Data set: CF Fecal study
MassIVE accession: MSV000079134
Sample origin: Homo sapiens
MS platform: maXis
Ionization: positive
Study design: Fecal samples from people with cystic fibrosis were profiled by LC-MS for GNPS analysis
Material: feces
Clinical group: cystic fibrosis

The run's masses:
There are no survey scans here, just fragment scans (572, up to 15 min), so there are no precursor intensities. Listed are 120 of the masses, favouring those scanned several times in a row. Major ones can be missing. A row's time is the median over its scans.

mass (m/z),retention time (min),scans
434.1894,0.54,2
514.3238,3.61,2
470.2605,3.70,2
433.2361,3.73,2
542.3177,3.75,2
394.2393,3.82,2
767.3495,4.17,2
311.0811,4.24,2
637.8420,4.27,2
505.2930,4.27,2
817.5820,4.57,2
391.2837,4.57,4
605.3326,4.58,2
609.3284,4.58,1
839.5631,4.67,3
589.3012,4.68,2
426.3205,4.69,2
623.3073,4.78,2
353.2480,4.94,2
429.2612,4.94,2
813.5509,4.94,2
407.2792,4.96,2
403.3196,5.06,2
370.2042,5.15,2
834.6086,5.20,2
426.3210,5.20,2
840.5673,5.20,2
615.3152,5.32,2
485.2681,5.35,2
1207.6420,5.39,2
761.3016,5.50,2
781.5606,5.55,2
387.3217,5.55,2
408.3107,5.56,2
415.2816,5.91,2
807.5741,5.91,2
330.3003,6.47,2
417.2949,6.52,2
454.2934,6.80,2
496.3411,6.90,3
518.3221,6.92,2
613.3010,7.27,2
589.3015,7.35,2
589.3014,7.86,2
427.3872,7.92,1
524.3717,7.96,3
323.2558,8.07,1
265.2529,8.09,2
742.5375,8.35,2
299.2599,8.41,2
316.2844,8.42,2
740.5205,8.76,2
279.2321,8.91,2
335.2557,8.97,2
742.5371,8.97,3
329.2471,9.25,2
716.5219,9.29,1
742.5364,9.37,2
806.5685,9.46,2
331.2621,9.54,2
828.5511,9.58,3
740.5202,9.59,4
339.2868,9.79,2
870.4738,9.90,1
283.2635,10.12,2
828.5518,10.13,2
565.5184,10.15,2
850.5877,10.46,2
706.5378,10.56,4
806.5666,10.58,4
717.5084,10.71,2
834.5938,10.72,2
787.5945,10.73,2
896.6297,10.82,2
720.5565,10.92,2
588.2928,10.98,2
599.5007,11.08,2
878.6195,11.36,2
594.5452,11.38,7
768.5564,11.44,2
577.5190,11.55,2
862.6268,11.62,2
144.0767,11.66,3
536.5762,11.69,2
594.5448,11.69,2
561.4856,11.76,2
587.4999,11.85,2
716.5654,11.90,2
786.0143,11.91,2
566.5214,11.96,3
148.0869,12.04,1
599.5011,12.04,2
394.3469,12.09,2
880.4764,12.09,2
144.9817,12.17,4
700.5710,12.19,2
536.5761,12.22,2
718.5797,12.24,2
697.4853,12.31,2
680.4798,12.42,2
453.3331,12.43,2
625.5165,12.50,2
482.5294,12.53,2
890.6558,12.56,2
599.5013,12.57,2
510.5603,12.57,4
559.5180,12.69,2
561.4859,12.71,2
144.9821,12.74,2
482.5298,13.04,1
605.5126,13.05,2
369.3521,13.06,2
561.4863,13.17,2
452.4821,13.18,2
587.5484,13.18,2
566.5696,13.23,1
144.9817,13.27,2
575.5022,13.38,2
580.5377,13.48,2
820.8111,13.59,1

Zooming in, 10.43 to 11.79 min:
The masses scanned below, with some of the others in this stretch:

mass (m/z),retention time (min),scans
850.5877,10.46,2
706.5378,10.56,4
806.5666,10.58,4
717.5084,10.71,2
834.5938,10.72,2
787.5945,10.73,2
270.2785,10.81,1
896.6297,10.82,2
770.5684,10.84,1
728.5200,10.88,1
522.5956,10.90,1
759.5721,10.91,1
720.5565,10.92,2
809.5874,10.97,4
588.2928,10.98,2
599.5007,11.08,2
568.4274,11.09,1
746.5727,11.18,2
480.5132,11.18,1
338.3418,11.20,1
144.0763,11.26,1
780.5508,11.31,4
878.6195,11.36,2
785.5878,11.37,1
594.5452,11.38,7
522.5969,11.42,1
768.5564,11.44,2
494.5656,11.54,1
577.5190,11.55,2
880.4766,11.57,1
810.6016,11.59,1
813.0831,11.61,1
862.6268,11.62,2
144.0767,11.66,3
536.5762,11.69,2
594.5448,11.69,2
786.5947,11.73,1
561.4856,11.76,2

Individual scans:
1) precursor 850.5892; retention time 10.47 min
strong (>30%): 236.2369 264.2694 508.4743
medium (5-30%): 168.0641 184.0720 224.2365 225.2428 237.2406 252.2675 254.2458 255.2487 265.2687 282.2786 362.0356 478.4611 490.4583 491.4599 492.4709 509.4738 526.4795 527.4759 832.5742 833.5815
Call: Precursor loses H2O to 832.5742, C12H20O10 to 526.4795. A weak lead: Hex2Cer 32:1;O3, C44H83NO14, [M+H]+. (p = 0.86)

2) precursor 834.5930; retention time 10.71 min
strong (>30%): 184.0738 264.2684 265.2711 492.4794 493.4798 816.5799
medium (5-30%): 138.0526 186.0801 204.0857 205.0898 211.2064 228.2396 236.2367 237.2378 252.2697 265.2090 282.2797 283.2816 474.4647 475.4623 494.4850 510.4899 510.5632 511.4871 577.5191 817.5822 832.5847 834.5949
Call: Precursor loses H2O to 816.5799, C12H20O10 to 510.4899. No formula scored well. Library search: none.

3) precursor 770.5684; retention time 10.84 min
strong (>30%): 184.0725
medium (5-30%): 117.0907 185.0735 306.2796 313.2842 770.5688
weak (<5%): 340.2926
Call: Best ion formula, uncertain: C43H81NO8P+. (p = 0.89) Likely class: Glycerophospholipids.

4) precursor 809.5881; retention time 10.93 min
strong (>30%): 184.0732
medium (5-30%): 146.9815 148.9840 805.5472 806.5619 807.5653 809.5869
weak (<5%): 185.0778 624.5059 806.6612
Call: A weak lead: PC 38:5, C46H82NO8P, [M+H]+. What was isolated is the M+1 isotope of that ion. (p = 0.51)

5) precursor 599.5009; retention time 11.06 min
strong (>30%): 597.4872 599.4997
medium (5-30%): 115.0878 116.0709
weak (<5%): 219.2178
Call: The ion is C37H68NaO4+. A better scan would help confirm this.

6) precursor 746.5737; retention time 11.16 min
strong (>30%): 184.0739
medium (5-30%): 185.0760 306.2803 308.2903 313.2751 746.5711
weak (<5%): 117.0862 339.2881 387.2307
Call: Likely formula C41H80NO8P ([M+H]+, ion C41H81NO8P+). (p = 0.81) Likely class: Glycerophospholipids.

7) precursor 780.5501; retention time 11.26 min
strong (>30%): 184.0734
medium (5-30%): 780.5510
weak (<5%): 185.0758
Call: Likely formula C44H78NO8P ([M+H]+, ion C44H79NO8P+). (p = 0.81) Likely class: Glycerophospholipids. A better scan would help confirm this.

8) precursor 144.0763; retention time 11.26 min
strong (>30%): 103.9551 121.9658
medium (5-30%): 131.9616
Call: Likely inorganic or metal-containing ion. (p = 0.80)

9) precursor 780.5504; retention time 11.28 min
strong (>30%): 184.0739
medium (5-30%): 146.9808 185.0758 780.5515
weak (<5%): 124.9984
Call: Likely formula C44H78NO8P ([M+H]+, ion C44H79NO8P+). A better scan would help confirm this. (p = 0.87)

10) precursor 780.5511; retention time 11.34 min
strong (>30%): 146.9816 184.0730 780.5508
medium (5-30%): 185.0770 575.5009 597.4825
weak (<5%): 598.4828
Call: Best ion formula, uncertain: C42H80NNaO8P+. (p = 0.62)

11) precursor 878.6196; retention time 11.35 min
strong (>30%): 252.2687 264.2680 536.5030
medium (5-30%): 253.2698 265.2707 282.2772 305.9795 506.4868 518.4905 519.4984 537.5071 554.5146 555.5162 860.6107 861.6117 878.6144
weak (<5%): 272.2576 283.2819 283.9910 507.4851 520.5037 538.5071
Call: Precursor loses H2O to 860.6107, C12H20O10 to 554.5146. A weak lead: Hex2Cer 34:1;O3, C46H87NO14, [M+H]+. (p = 0.87)

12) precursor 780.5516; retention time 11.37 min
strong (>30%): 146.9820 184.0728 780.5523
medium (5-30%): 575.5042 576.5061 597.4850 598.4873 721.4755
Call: Best ion formula, uncertain: C42H80NNaO8P+. (p = 0.62) Likely class: Glycerophospholipids.

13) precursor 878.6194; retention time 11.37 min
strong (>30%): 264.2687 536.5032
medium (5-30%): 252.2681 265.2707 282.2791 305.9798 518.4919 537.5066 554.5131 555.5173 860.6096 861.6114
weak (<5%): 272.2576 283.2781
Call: Precursor loses H2O to 860.6096, C12H20O10 to 554.5131. A weak lead: Hex2Cer 34:1;O3, C46H87NO14, [M+H]+. (p = 0.88)

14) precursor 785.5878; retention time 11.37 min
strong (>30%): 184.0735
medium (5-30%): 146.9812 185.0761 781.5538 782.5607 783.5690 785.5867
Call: Likely the lipid PC 36:3 (C44H82NO8P, [M+H]+). What was isolated is the M+1 isotope of that ion. (p = 0.75)

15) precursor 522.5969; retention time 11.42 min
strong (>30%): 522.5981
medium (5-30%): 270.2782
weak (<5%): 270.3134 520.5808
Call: The ion is C36H76N+. A better scan would help confirm this.

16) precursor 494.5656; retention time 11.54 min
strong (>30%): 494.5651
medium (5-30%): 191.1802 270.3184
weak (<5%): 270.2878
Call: Best ion formula, uncertain: C34H72N+.

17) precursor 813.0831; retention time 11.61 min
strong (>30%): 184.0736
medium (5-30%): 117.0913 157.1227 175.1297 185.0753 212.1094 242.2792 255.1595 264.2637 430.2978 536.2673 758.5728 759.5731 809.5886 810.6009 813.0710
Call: Low-mass fragments fit 157.1227 C9H17O2+, 117.0913 C6H13O2+. No formula scored well. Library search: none.

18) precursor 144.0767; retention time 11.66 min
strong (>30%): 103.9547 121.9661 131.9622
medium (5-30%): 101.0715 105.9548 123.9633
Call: Likely inorganic or metal-containing ion. (p = 0.80)

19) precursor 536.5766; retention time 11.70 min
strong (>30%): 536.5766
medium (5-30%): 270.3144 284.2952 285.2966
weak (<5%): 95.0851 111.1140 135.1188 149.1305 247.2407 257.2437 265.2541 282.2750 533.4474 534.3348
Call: Likely formula C36H73NO ([M+H]+, ion C36H74NO+).

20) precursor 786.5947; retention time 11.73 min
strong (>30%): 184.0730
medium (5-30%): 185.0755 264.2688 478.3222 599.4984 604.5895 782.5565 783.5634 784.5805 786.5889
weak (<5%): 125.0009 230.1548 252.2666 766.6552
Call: Best ion formula, uncertain: C44H85NO8P+. A better scan would help confirm this. (p = 0.78)

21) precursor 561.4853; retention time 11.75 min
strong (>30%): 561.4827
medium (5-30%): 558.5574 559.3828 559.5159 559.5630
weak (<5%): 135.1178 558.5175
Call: The ion is C34H66NaO4+. This ion alone may not settle the call.

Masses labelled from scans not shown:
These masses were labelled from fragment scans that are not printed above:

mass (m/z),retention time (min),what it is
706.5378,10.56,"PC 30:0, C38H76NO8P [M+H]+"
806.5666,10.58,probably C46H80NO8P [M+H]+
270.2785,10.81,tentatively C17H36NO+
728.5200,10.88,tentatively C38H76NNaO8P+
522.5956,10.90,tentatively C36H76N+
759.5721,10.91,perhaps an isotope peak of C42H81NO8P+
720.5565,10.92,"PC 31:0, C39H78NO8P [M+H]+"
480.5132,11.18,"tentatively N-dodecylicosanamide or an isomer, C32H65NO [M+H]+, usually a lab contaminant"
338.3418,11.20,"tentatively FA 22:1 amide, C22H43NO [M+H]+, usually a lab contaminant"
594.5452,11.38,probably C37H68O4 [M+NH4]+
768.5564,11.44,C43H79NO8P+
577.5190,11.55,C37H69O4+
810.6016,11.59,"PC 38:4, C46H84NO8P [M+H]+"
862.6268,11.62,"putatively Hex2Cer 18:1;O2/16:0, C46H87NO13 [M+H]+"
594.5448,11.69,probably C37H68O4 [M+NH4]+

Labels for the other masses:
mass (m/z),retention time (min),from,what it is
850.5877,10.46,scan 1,"tentatively Hex2Cer 32:1;O3, C44H83NO14 [M+H]+"
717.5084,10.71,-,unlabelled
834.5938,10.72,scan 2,unlabelled
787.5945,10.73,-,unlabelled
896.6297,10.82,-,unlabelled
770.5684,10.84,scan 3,tentatively C43H81NO8P+
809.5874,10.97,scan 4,perhaps an isotope peak of C46H83NO8P+
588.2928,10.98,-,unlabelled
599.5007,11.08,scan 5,probably C37H68NaO4+
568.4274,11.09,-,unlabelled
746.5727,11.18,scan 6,probably C41H80NO8P [M+H]+
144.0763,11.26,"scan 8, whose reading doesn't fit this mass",unlabelled
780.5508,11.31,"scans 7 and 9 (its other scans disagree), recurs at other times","probably C44H78NO8P [M+H]+ (perhaps background, or a peak's tail)"
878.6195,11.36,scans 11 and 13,"tentatively Hex2Cer 34:1;O3, C46H87NO14 [M+H]+"
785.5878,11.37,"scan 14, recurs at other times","perhaps an isotope peak of C44H83NO8P+ (perhaps background, or a peak's tail)"
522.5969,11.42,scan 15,probably C36H76N+
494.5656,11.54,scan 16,tentatively C34H72N+
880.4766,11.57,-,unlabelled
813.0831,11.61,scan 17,unlabelled
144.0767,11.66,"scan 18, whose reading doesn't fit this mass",unlabelled
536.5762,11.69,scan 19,probably C36H73NO [M+H]+
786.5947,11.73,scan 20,tentatively C44H85NO8P+
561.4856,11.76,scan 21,probably C34H66NaO4+